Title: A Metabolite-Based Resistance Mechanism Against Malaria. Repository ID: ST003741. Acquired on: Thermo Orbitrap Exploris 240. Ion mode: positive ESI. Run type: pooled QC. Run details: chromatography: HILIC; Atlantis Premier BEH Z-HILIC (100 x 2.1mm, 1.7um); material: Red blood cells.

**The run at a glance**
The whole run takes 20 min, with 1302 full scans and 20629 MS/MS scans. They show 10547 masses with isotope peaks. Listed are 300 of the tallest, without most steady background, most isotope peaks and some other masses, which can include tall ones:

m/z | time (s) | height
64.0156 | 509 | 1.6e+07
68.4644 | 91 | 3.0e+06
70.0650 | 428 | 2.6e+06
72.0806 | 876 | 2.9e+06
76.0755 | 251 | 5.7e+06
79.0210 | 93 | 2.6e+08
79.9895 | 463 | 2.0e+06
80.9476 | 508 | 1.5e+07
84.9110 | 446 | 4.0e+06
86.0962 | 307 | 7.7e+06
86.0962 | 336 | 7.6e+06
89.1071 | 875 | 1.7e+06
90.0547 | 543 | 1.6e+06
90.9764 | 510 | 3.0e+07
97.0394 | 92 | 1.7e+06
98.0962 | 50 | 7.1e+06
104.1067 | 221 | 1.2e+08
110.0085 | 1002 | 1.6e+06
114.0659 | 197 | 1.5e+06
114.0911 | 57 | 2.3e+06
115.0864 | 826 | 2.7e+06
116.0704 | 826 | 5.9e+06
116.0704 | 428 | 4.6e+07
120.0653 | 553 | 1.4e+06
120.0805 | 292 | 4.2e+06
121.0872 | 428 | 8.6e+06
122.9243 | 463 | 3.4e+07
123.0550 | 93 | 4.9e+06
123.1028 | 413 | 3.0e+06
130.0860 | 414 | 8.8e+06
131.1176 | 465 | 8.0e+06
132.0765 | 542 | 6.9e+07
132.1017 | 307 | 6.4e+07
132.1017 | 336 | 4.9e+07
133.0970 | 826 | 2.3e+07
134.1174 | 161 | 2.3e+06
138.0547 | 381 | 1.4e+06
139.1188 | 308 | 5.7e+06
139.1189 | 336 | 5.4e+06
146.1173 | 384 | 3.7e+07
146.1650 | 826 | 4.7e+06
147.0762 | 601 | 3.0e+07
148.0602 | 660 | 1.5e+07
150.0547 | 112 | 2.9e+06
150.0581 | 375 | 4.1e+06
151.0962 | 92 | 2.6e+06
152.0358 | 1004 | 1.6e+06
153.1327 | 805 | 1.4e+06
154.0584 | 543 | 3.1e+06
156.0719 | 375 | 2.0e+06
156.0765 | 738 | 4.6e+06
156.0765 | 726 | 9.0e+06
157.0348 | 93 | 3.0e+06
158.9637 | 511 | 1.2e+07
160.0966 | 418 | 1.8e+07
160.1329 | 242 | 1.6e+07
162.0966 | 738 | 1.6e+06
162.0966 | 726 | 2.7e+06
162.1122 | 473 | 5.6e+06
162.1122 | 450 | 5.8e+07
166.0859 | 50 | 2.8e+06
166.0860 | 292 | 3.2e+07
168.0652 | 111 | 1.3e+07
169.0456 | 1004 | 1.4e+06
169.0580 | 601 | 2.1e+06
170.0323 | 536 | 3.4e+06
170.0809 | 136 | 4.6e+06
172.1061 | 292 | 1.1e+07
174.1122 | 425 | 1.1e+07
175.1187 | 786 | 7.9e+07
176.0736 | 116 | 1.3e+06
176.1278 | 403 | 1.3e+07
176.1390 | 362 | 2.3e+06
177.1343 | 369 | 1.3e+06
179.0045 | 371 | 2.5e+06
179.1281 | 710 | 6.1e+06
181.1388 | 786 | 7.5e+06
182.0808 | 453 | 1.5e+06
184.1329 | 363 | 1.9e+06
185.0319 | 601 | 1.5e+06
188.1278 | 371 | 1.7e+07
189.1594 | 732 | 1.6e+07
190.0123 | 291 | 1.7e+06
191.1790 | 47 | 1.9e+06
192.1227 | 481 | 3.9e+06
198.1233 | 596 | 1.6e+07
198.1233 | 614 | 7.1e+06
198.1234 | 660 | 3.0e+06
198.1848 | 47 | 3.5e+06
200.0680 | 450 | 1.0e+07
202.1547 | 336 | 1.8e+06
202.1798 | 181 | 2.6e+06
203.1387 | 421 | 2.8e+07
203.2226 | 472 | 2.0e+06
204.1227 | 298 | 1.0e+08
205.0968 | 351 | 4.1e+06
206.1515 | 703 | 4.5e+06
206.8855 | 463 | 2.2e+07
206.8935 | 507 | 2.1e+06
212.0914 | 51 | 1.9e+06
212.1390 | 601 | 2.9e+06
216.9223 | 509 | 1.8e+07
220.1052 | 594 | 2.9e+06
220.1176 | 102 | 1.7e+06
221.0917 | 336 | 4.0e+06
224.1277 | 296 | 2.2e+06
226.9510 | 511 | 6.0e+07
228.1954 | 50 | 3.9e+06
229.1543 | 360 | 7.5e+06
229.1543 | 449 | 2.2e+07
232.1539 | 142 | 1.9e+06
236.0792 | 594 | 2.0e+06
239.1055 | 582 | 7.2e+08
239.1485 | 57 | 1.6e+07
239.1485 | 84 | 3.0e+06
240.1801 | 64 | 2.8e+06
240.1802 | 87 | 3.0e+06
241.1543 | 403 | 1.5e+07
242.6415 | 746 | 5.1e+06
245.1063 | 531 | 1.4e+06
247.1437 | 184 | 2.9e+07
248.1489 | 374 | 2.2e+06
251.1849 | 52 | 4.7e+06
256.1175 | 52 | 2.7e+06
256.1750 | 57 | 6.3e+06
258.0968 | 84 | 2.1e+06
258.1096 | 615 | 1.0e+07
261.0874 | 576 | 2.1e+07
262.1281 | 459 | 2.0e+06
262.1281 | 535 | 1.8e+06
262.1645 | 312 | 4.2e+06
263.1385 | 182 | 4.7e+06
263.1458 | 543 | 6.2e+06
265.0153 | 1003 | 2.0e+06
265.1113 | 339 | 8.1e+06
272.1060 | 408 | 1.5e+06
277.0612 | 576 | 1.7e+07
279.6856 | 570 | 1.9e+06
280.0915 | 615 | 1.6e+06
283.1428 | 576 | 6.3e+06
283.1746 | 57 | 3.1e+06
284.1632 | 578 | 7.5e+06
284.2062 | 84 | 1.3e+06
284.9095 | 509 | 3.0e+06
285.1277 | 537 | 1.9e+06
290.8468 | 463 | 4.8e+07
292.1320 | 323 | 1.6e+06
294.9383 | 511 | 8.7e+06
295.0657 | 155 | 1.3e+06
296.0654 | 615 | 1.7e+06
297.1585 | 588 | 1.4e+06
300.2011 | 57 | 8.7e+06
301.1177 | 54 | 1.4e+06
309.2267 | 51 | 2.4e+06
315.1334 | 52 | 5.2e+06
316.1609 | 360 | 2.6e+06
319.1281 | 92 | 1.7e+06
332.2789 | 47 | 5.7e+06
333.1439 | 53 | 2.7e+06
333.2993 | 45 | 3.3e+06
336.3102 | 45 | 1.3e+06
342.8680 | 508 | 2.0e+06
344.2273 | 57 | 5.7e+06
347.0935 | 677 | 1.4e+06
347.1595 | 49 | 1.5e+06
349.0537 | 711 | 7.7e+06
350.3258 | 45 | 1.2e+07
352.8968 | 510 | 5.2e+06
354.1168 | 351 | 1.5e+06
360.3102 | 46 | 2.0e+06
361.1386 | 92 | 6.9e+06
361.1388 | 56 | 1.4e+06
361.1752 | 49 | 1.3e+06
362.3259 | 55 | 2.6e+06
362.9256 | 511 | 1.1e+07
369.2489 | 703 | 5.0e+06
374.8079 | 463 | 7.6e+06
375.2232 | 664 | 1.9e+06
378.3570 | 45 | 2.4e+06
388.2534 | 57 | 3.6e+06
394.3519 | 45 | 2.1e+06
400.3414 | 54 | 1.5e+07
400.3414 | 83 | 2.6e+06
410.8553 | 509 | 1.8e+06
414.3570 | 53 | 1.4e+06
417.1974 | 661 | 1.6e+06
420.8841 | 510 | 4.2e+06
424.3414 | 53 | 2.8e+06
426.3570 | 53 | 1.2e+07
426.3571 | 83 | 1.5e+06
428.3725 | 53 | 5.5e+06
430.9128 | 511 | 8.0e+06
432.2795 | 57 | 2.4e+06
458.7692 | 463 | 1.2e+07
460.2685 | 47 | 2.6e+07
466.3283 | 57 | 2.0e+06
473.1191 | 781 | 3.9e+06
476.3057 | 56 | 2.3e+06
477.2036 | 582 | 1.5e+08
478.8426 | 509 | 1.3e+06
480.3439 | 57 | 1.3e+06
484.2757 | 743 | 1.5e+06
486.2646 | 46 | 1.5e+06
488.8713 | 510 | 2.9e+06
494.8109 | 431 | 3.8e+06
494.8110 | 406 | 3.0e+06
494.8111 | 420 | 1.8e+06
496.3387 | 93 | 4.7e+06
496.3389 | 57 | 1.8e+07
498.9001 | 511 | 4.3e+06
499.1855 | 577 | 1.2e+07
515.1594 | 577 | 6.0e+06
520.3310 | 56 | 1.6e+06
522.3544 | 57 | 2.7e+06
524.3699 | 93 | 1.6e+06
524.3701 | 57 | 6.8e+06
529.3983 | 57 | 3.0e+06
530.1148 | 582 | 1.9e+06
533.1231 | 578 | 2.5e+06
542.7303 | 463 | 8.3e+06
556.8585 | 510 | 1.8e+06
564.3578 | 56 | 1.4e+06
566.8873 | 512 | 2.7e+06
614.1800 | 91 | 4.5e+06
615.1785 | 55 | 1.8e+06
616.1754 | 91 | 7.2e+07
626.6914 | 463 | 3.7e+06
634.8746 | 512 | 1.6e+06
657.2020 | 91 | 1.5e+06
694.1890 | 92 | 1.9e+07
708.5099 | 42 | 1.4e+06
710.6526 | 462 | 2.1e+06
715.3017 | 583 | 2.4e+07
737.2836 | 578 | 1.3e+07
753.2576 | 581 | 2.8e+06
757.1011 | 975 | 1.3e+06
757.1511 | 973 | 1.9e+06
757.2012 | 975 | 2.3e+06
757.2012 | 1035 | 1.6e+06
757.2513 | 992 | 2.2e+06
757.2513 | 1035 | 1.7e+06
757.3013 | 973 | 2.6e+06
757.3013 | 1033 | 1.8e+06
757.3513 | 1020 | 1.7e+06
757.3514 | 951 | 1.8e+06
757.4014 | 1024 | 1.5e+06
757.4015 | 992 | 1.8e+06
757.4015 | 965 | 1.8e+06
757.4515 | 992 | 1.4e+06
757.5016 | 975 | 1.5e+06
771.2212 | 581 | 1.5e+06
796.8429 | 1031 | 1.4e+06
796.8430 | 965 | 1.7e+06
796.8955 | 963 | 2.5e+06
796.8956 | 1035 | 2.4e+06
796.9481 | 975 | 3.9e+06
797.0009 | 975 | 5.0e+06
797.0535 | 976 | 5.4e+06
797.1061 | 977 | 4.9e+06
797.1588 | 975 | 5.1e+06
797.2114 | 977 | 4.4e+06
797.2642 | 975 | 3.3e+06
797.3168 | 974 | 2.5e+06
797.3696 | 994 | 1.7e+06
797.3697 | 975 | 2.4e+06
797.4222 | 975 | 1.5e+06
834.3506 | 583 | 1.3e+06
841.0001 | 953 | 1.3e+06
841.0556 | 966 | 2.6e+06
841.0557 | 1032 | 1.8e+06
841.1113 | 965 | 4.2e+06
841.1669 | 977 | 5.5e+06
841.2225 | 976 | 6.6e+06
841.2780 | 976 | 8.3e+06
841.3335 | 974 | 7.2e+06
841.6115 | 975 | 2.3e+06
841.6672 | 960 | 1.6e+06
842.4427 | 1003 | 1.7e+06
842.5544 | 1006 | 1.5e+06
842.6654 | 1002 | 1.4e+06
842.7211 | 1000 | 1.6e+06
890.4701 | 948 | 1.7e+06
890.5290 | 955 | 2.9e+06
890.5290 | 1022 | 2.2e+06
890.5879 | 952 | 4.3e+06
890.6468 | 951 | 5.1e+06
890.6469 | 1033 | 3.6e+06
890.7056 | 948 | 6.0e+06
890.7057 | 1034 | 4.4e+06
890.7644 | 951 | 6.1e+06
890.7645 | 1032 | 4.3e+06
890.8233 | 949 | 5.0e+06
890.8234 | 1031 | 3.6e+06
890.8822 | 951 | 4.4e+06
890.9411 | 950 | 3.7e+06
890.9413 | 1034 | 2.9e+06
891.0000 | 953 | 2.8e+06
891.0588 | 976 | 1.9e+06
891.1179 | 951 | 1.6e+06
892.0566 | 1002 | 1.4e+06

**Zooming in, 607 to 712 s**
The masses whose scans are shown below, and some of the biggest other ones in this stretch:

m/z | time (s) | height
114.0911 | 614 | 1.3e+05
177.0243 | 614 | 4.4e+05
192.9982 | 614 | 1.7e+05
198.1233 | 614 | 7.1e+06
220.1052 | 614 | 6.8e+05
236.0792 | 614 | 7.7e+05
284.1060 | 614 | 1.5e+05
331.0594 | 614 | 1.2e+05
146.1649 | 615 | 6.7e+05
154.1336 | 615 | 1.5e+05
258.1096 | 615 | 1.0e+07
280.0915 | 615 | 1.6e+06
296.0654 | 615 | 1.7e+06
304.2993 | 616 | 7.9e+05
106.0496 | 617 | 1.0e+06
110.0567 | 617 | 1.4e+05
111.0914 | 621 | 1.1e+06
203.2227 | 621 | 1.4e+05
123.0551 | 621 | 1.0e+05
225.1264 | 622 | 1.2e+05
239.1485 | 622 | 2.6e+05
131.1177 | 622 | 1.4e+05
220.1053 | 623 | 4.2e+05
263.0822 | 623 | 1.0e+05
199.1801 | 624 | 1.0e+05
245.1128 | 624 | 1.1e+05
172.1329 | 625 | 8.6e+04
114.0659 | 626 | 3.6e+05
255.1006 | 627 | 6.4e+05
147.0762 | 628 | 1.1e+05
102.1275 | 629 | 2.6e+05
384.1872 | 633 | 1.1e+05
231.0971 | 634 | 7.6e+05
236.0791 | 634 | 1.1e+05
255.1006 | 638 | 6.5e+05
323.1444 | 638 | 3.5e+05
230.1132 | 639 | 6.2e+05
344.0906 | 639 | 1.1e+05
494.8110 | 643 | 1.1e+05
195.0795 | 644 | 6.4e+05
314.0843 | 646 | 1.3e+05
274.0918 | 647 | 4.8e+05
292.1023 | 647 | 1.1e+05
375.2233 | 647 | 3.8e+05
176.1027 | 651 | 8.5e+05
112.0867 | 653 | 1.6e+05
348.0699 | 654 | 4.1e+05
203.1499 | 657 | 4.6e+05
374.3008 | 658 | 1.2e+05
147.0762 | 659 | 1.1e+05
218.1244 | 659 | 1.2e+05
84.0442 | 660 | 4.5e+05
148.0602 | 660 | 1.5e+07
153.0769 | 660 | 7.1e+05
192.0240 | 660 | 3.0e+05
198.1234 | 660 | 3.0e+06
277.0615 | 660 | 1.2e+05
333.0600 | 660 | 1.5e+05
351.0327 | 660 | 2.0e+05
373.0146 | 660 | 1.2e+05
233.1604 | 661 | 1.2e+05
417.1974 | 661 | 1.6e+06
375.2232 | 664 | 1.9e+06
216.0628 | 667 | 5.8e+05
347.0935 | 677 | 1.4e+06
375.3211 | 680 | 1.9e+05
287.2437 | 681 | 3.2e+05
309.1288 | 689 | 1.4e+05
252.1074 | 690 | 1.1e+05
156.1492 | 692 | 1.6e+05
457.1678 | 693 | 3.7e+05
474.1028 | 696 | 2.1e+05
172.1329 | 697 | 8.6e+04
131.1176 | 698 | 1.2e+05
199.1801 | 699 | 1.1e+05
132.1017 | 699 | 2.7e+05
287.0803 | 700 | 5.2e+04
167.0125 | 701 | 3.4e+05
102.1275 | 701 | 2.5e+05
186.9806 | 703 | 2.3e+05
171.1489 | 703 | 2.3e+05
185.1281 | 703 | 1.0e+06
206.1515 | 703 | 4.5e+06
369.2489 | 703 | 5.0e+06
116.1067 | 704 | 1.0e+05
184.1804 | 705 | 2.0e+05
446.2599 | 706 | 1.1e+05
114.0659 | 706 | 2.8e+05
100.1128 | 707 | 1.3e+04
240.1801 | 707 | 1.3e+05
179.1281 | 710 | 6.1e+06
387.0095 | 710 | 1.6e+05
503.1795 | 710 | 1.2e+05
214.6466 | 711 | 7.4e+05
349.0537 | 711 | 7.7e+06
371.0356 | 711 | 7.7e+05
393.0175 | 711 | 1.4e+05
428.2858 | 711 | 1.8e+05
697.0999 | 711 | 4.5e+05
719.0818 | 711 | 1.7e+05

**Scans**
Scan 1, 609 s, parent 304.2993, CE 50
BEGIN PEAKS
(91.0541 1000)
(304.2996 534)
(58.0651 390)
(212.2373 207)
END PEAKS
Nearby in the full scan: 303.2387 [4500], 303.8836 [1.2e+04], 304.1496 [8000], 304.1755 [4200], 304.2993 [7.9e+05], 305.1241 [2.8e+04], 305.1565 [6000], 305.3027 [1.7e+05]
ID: [M]+ of C21H38N: Benzododecinium, CCCCCCCCCCCC[N+](C)(C)Cc1ccccc1, or an isomer much like it. (p = 0.97) Likely class: Benzene and substituted derivatives.

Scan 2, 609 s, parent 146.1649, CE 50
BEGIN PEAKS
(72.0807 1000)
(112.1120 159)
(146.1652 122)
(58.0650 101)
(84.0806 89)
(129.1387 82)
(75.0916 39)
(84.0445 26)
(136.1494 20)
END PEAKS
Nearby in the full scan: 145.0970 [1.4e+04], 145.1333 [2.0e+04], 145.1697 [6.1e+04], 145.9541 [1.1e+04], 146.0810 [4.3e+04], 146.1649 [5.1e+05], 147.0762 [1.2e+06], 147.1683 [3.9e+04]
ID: Level 2: spermidine | C7H19N3 | [M+H]+ | NCCCCNCCCN. (Organic nitrogen compounds / Organonitrogen compounds)

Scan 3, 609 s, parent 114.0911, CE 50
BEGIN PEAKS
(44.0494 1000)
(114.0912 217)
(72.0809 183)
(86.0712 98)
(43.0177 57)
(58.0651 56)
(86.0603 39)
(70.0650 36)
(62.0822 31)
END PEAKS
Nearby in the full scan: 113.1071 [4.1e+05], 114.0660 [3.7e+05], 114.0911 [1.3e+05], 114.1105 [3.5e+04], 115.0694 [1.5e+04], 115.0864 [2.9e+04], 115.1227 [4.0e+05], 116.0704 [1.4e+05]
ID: Ion formula C6H12NO+; adduct and structure open. (p = 0.97)

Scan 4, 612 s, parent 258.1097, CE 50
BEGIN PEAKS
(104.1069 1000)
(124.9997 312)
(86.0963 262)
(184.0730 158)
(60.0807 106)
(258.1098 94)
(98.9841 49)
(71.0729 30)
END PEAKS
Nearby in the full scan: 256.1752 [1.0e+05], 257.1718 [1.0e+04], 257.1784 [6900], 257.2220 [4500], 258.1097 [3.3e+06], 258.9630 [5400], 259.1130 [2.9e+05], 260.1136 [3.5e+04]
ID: C8H20NO6P, seen as [M+H]+. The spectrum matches Glycero-3-phosphocholine, C[N+](C)(C)CCOP(=O)([O-])OCC(O)CO (MSI level 2). Compound class: Glycerophospholipids.

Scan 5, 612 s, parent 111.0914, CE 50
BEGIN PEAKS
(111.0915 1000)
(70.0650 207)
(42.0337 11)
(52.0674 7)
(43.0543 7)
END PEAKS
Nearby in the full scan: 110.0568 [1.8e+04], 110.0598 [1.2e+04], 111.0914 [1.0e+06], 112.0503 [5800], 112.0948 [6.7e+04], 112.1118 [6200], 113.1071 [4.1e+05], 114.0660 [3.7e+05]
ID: Ion formula C6H11N2+; adduct and structure open. (p = 0.99)

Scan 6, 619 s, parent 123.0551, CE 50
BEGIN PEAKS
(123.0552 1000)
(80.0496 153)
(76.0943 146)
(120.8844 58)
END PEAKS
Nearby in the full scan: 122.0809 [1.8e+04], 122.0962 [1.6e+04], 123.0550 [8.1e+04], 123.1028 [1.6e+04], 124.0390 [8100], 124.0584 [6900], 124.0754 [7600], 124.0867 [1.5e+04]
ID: Precursor loses HNCO to 80.0496. C6H7N2O+; most likely C6H6N2O as [M+H]+. No structure assigned.

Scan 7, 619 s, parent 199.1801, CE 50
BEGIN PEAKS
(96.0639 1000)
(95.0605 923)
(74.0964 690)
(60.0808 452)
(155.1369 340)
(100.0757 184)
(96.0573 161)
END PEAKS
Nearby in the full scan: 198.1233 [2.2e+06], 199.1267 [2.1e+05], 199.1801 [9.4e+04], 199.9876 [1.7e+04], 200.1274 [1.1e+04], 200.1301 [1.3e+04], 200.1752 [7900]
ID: Best ion formula, uncertain: C11H23N2O+. (p = 0.54) The spectrum may be mixed.

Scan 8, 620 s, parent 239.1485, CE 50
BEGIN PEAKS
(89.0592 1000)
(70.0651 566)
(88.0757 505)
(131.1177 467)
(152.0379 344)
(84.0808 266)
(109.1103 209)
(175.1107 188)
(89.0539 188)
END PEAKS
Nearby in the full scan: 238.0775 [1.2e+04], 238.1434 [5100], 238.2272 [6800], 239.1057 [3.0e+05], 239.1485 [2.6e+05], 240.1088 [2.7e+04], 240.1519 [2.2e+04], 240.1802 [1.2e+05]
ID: Small ions: 131.1177 C6H15N2O+, 89.0592 C4H9O2+, 88.0757 C4H10NO+, 84.0808 C5H10N+, 70.0651 C4H8N+. The spectrum may be mixed.

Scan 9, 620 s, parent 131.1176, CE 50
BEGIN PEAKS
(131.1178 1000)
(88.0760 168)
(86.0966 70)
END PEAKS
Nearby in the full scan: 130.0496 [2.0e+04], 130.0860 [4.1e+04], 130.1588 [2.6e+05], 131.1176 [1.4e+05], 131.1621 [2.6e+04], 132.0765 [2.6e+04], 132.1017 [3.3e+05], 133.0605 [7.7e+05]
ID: Precursor loses CH3NO to 86.0966. C6H15N2O+; most likely C6H14N2O as [M+H]+. No structure assigned. A better scan would help confirm this. (p = 0.74)

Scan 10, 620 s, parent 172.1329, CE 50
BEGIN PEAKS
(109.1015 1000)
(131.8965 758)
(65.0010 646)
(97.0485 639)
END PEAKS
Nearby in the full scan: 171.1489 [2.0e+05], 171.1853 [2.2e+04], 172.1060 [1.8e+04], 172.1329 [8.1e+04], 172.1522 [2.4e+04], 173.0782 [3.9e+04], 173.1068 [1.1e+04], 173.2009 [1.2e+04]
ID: Ion formula C9H18NO2+; adduct and structure open.

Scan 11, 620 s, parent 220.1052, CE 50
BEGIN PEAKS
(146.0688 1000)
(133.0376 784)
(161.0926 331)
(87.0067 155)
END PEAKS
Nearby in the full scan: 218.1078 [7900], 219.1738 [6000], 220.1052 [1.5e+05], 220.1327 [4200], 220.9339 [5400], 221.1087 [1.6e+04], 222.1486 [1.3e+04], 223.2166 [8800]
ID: Tentatively Hercynine, C[N+](C)(C)C(Cc1cnc[nH]1)C(=O)[O-] (C9H15N3O2, [M+Na]+). (p = 0.56). Likely class: Carboxylic acids and derivatives.
Candidates for C9H15N3O2 [M+Na]+, with the chance of each:
  Hercynine, C[N+](C)(C)C(Cc1cnc[nH]1)C(=O)[O-] 0.56
  other 0.44

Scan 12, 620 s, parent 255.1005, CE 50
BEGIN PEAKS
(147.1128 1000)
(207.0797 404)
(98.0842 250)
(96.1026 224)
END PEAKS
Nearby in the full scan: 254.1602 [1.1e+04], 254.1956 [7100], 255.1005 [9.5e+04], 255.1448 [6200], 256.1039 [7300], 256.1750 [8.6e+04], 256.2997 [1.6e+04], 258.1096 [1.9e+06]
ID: C8H19N2O5S+; most likely C8H18N2O5S as [M+H]+. No structure assigned. A better scan would help confirm this. (p = 0.81).
Candidates for C8H18N2O5S [M+H]+, with the chance of each:
  O=S(=O)(O)CC[N+]1([O-])CCN(CCO)CC1 (in silico) 0.17
  other 0.83

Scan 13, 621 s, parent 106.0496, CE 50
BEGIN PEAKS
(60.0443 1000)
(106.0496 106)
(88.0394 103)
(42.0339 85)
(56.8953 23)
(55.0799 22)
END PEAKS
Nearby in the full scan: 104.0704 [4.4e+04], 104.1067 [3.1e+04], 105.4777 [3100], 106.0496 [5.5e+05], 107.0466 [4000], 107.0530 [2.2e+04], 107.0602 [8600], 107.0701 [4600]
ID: Precursor loses H2O to 88.0394, CH2O2 to 60.0443. Likely SERINE, NC(CO)C(=O)O (C3H7NO3, [M+H]+). (p = 0.85). Likely class: Carboxylic acids and derivatives.
Candidates for C3H7NO3 [M+H]+, with the chance of each:
  SERINE, NC(CO)C(=O)O 0.85
  other 0.15

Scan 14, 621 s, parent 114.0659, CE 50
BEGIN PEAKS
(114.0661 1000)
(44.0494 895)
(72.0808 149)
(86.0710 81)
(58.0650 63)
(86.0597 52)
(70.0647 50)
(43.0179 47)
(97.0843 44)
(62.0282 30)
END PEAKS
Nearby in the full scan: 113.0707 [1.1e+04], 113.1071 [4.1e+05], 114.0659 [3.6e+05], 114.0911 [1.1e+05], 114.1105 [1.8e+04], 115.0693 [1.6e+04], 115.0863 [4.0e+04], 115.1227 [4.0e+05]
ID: Likely Creatinine, CN1CC(=O)NC1=N (C4H7N3O, [M+H]+). (p = 0.87). Likely class: Carboxylic acids and derivatives.
Candidates for C4H7N3O [M+H]+, with the chance of each:
  Creatinine, CN1CC(=O)NC1=N 0.87
  other 0.13

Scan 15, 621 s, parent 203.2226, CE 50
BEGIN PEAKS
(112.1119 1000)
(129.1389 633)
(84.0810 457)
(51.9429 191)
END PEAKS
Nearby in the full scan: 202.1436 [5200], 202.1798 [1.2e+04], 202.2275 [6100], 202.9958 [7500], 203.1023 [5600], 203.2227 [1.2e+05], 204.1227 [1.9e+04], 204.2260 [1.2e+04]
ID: Ion formula C10H27N4+; adduct and structure open. Much of the strong signal is not assigned to this ion.

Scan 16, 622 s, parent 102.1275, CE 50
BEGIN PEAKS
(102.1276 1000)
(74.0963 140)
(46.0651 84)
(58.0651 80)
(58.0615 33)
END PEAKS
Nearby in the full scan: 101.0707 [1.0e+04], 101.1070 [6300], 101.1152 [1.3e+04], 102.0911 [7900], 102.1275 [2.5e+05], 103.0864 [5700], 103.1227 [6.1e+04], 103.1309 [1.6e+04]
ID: Precursor loses C2H4 to 74.0963, C4H8 to 46.0651. C6H16N+; most likely C6H15N as [M+H]+. No structure assigned. (p = 0.87). Likely class: Organonitrogen compounds.
Candidates for C6H15N [M+H]+, with the chance of each:
  Triethylamine, CCN(CC)CC 0.41
  hexylamine, CCCCCCN 0.16
  other 0.43

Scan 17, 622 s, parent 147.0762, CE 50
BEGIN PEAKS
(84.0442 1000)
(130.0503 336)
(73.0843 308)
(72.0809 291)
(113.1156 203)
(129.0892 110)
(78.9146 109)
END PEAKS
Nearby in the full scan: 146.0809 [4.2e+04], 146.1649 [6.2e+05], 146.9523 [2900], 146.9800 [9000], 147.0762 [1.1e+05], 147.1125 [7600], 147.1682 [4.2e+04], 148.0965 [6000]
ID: Precursor loses NH3 to 130.0503. Likely Glutamine, NC(=O)CCC(N)C(=O)O (C5H10N2O3, [M+H]+). (p = 0.89). Likely class: Carboxylic acids and derivatives.
Candidates for C5H10N2O3 [M+H]+, with the chance of each:
  Glutamine, NC(=O)CCC(N)C(=O)O 0.89
  other 0.11

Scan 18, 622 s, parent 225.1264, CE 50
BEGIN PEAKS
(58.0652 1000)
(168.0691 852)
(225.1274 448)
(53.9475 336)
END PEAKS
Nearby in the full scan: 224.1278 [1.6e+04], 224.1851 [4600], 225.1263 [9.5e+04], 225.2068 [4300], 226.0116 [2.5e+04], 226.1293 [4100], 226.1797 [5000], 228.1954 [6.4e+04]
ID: Best ion formula, uncertain: C8H21N2O3S+. (p = 0.89)

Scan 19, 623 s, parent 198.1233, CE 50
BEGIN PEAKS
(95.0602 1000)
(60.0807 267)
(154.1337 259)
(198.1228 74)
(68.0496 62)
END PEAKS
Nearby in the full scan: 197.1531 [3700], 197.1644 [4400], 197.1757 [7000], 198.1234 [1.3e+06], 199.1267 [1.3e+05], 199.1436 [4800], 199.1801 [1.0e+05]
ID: Precursor loses CO2 to 154.1337. Likely Hercynine, C[N+](C)(C)C(Cc1cnc[nH]1)C(=O)[O-] (C9H15N3O2, [M+H]+). (p = 0.71). Likely class: Carboxylic acids and derivatives.
Candidates for C9H15N3O2 [M+H]+, with the chance of each:
  Hercynine, C[N+](C)(C)C(Cc1cnc[nH]1)C(=O)[O-] 0.71
  other 0.29

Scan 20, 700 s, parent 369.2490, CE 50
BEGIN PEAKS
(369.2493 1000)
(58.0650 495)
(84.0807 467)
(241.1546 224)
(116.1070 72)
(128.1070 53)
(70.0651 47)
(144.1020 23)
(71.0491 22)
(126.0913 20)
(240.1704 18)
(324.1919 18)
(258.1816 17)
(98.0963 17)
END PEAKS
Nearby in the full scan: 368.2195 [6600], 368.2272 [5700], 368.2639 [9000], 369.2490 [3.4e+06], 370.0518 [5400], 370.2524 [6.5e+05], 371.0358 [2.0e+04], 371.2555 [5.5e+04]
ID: Best ion formula, uncertain: C18H33N4O4+. (p = 0.77)

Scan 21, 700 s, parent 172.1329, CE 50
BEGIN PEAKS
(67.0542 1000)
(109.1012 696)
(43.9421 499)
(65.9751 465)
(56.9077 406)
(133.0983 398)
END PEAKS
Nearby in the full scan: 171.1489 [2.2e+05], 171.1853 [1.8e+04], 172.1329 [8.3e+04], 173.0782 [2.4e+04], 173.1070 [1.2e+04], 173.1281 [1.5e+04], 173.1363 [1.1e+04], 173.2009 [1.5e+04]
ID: Ion formula C9H18NO2+; adduct and structure open. Much of the strong signal is not assigned to this ion.

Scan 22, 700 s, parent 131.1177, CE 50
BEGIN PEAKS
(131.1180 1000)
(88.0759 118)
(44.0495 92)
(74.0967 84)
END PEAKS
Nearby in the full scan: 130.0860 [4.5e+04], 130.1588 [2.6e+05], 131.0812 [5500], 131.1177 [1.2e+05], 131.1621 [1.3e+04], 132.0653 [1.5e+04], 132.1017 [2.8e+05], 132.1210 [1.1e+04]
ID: C6H15N2O+; most likely C6H14N2O as [M+H]+. No structure assigned. (p = 0.73)

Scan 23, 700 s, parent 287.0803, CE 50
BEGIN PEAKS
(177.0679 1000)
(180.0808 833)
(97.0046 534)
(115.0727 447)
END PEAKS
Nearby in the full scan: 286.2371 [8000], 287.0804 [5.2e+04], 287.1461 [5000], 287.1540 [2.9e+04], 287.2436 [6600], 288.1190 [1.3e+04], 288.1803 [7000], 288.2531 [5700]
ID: Tentatively CCC1(COP(C)(=O)OC)COP(C)(=O)OC1 (C9H20O6P2, [M+H]+). A better scan would help confirm this. (p = 0.52).
Candidates for C9H20O6P2 [M+H]+, with the chance of each:
  CCC1(COP(C)(=O)OC)COP(C)(=O)OC1 0.52
  other 0.48

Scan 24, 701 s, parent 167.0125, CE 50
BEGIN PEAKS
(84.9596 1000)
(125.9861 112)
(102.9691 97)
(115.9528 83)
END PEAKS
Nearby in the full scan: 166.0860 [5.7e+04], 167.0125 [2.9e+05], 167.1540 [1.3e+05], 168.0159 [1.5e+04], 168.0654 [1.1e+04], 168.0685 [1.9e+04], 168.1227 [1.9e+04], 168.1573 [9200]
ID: Likely inorganic or metal-containing ion. (p = 0.65)

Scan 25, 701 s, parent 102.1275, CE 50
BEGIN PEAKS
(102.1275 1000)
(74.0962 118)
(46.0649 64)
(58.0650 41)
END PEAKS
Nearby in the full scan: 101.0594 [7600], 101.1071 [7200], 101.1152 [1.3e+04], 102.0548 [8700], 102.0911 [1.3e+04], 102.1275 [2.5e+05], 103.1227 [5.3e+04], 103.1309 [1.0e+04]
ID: Precursor loses C2H4 to 74.0962, C4H8 to 46.0649. Likely Triethylamine, CCN(CC)CC (C6H15N, [M+H]+). (p = 0.71). Likely class: Organonitrogen compounds.
Candidates for C6H15N [M+H]+, with the chance of each:
  Triethylamine, CCN(CC)CC 0.71
  other 0.29

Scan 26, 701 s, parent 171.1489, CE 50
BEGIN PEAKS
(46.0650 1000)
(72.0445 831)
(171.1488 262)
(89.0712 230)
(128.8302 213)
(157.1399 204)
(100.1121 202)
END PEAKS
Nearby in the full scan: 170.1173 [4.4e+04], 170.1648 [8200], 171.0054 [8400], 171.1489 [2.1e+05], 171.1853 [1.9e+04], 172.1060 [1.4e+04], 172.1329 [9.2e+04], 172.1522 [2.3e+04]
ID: Likely 3-Cyclohexyl-1,1-dimethylurea, CN(C)C(=O)NC1CCCCC1 (C9H18N2O, [M+H]+). (p = 0.87). Likely class: Organic carbonic acids and derivatives.
Candidates for C9H18N2O [M+H]+, with the chance of each:
  3-Cyclohexyl-1,1-dimethylurea, CN(C)C(=O)NC1CCCCC1 0.87
  other 0.13

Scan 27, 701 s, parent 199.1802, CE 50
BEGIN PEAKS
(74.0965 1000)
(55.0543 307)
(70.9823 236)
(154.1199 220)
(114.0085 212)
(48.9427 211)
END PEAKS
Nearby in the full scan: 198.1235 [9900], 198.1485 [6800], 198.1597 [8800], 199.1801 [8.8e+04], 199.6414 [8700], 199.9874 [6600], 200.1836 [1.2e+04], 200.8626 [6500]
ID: Best ion formula, uncertain: C11H23N2O+. (p = 0.51)

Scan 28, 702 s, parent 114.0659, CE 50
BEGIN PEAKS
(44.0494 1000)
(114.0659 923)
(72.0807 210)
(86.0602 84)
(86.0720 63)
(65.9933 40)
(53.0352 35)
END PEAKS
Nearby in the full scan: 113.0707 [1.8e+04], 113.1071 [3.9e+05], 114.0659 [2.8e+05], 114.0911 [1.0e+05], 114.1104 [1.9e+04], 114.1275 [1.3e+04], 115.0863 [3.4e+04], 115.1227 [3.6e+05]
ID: Likely Creatinine, CN1CC(=O)NC1=N (C4H7N3O, [M+H]+). (p = 0.87). Likely class: Carboxylic acids and derivatives.
Candidates for C4H7N3O [M+H]+, with the chance of each:
  Creatinine, CN1CC(=O)NC1=N 0.87
  other 0.13

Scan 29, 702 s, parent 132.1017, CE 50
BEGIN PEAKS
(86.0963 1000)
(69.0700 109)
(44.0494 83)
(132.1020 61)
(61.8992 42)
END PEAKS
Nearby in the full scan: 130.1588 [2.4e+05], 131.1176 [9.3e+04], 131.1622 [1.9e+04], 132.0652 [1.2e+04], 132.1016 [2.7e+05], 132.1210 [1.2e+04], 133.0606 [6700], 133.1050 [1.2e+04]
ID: Precursor loses CH2O2 to 86.0963. [M+H]+ of C6H13NO2; probably Leucine, CC(C)CC(N)C(=O)O or a near isomer. (p = 0.82) Likely class: Carboxylic acids and derivatives.

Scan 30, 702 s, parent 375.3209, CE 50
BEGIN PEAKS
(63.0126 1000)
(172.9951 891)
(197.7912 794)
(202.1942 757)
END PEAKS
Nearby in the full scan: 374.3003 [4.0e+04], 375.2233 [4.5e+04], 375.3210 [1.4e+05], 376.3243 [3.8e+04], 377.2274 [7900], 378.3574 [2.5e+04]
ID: Best ion formula, uncertain: C20H43N2O4+. A better scan would help confirm this. Much of the strong signal is not assigned to this ion.

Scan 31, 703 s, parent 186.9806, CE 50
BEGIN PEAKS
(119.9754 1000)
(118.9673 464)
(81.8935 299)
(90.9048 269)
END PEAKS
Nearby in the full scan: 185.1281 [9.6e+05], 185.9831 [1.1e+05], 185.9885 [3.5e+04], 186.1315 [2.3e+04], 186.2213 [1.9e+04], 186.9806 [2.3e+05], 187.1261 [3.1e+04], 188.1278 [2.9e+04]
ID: Likely inorganic or metal-containing ion. (p = 0.65)

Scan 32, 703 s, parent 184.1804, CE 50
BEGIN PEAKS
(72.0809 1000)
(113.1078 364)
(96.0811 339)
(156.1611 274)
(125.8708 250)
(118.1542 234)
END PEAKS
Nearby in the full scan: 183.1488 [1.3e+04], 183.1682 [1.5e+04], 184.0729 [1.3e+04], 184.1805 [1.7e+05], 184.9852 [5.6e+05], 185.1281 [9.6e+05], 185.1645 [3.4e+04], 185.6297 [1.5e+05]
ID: C10H22N3+; most likely C10H21N3 as [M+H]+. No structure assigned. (p = 0.86).
Candidates for C10H21N3 [M+H]+, with the chance of each:
  N'-(3,4,5,6-tetrahydro-2H-azepin-7-yl)butane-1,4-diamine, NCCCCNC1=NCCCCC1 0.17
  other 0.83

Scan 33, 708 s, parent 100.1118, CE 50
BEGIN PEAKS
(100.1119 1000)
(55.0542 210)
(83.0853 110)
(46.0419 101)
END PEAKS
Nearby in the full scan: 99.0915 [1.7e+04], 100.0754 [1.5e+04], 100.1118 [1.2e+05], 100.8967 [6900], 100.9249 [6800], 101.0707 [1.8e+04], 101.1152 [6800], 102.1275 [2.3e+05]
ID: Ion formula C6H14N+; adduct and structure open. (p = 1.00)

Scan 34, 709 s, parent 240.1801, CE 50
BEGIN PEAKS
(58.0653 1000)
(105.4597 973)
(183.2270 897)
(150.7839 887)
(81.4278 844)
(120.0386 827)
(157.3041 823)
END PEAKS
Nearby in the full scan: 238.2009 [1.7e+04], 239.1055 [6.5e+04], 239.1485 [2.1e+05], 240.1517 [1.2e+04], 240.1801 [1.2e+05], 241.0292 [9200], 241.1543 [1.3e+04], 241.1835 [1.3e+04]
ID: Best ion formula, uncertain: C10H26NO5+. Much of the strong signal is not assigned to this ion.

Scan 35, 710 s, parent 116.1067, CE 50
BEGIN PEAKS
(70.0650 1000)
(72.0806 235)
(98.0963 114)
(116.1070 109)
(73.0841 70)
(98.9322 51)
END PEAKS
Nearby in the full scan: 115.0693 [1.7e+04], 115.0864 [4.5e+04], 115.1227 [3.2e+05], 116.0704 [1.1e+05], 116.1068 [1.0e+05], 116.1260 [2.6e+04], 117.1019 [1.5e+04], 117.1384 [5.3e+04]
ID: Ion formula C6H14NO+; adduct and structure open. (p = 1.00)

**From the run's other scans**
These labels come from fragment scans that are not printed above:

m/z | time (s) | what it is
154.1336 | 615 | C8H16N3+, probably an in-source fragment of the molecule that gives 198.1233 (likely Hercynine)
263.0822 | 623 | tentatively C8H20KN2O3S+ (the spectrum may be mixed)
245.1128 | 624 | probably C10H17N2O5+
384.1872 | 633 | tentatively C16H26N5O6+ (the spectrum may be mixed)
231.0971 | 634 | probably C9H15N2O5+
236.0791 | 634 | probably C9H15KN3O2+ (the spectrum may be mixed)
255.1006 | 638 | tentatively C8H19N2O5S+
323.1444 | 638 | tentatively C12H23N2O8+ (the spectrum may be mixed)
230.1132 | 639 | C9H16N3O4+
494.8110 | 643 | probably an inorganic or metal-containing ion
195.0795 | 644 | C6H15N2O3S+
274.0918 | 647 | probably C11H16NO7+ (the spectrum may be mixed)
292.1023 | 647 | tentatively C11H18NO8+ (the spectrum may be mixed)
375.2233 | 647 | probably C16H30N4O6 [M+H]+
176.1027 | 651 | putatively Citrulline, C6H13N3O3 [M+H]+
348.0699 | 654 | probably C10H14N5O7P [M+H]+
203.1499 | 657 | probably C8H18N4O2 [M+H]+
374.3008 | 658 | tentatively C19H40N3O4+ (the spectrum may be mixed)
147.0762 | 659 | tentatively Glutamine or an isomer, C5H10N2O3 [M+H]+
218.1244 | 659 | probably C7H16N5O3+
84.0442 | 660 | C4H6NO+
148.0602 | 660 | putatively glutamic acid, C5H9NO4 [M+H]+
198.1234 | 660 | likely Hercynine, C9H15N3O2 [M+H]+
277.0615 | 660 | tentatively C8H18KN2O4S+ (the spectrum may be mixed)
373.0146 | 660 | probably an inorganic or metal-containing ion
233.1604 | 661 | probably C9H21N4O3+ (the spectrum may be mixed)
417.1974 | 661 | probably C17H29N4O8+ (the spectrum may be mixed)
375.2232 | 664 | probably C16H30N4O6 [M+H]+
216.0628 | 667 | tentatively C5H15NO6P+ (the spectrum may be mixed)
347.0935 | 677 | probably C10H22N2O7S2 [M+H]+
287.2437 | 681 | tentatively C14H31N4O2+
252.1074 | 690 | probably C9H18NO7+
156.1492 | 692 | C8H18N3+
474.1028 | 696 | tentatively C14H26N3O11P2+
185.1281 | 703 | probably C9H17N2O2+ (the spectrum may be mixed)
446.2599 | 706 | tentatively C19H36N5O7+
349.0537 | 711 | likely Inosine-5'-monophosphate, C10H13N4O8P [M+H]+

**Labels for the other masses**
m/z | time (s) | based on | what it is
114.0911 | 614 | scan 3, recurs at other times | C6H12NO+ (perhaps background, or a peak's tail)
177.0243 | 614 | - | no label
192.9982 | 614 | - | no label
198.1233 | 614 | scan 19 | likely Hercynine, C9H15N3O2 [M+H]+
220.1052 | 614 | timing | probably [M+Na]+ of the molecule that gives 198.1233 (likely Hercynine)
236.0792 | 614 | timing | probably [M+K]+ of the molecule that gives 198.1233 (likely Hercynine)
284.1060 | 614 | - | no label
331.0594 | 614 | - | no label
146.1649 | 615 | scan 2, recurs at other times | putatively spermidine, C7H19N3 [M+H]+ (perhaps background, or a peak's tail)
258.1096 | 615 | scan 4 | putatively Glycero-3-phosphocholine, C8H20NO6P [M+H]+
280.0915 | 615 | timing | probably [M+Na]+ of the molecule that gives 258.1096 (putatively Glycero-3-phosphocholine)
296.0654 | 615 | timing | probably [M+K]+ of the molecule that gives 258.1096 (putatively Glycero-3-phosphocholine)
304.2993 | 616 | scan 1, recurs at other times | Benzododecinium or an isomer, C21H38N [M]+, usually a lab contaminant (perhaps background, or a peak's tail)
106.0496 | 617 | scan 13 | likely SERINE, C3H7NO3 [M+H]+
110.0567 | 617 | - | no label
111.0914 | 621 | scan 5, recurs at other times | C6H11N2+ (perhaps background, or a peak's tail)
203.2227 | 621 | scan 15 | probably C10H27N4+ (the spectrum may be mixed)
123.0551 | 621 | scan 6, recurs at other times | probably C6H6N2O [M+H]+ (perhaps background, or a peak's tail)
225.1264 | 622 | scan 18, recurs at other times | tentatively C8H21N2O3S+ (perhaps background, or a peak's tail)
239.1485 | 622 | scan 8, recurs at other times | no label (perhaps background, or a peak's tail)
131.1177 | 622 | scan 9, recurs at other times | probably C6H14N2O [M+H]+ (perhaps background, or a peak's tail)
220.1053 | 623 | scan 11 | tentatively Hercynine, C9H15N3O2 [M+Na]+
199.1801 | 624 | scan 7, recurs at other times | tentatively C11H23N2O+ (the spectrum may be mixed) (perhaps background, or a peak's tail)
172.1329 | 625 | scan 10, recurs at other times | probably C9H18NO2+ (perhaps background, or a peak's tail)
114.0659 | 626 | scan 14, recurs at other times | likely Creatinine, C4H7N3O [M+H]+ (perhaps background, or a peak's tail)
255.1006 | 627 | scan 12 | probably C8H18N2O5S [M+H]+
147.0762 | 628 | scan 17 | likely Glutamine, C5H10N2O3 [M+H]+
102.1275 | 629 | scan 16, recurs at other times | probably C6H15N [M+H]+ (perhaps background, or a peak's tail)
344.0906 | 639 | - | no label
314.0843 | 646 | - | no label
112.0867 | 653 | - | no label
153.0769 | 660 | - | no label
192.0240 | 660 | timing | probably [M+2Na-H]+ of the molecule that gives 148.0602 (putatively glutamic acid)
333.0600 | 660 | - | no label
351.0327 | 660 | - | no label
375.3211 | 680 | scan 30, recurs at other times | tentatively C20H43N2O4+ (the spectrum may be mixed) (perhaps background, or a peak's tail)
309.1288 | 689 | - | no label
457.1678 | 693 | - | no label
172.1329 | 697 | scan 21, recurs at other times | probably C9H18NO2+ (the spectrum may be mixed) (perhaps background, or a peak's tail)
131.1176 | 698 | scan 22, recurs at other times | probably C6H14N2O [M+H]+ (perhaps background, or a peak's tail)
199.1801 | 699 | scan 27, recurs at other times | tentatively C11H23N2O+ (perhaps background, or a peak's tail)
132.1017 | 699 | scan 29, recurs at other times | likely Leucine or an isomer, C6H13NO2 [M+H]+ (perhaps background, or a peak's tail)
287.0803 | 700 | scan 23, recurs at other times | tentatively CCC1(COP(C)(=O)OC)COP(C)(=O)OC1, C9H20O6P2 [M+H]+, usually a lab contaminant (perhaps background, or a peak's tail)
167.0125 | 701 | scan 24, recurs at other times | probably an inorganic or metal-containing ion (perhaps background, or a peak's tail)
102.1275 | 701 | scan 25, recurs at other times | likely Triethylamine, C6H15N [M+H]+, usually a lab contaminant (perhaps background, or a peak's tail)
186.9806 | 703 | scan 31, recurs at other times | probably an inorganic or metal-containing ion (perhaps background, or a peak's tail)
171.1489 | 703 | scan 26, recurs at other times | likely 3-Cyclohexyl-1,1-dimethylurea, C9H18N2O [M+H]+ (perhaps background, or a peak's tail)
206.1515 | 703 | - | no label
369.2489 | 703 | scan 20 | tentatively C18H33N4O4+
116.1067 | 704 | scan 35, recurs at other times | C6H14NO+ (perhaps background, or a peak's tail)
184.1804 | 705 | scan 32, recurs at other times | probably C10H21N3 [M+H]+ (perhaps background, or a peak's tail)
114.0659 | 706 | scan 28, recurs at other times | likely Creatinine, C4H7N3O [M+H]+ (perhaps background, or a peak's tail)
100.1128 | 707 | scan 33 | C6H14N+
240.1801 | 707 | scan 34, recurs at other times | tentatively C10H26NO5+ (the spectrum may be mixed) (perhaps background, or a peak's tail)
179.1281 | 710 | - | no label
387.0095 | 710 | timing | probably [M+K]+ of the molecule that gives 349.0537 (likely Inosine-5'-monophosphate)
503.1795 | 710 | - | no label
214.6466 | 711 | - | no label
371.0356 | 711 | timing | probably [M+Na]+ of the molecule that gives 349.0537 (likely Inosine-5'-monophosphate)
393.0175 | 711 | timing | probably [M+2Na-H]+ of the molecule that gives 349.0537 (likely Inosine-5'-monophosphate)
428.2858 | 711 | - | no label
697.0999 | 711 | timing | probably [2M+H]+ of the molecule that gives 349.0537 (likely Inosine-5'-monophosphate)
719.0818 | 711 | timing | probably [2M+Na]+ of the molecule that gives 349.0537 (likely Inosine-5'-monophosphate)

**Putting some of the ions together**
- At 614 s, 4 masses probably come from one molecule, likely Hercynine (C9H15N3O2): 198.1233 [M+H]+, 220.1052 [M+Na]+, 236.0792 [M+K]+ and 154.1336 fragment.
- At 615 s, 3 masses probably come from one molecule, putatively Glycero-3-phosphocholine (C8H20NO6P): 258.1096 [M+H]+, 280.0915 [M+Na]+ and 296.0654 [M+K]+.
- At 660 s, 2 masses probably come from one molecule, putatively glutamic acid (C5H9NO4): 148.0602 [M+H]+ and 192.0240 [M+2Na-H]+.
- At 711 s, 6 masses probably come from one molecule, likely Inosine-5'-monophosphate (C10H13N4O8P): 349.0537 [M+H]+, 371.0356 [M+Na]+, 387.0095 [M+K]+, 393.0175 [M+2Na-H]+, 697.0999 [2M+H]+ and 719.0818 [2M+Na]+.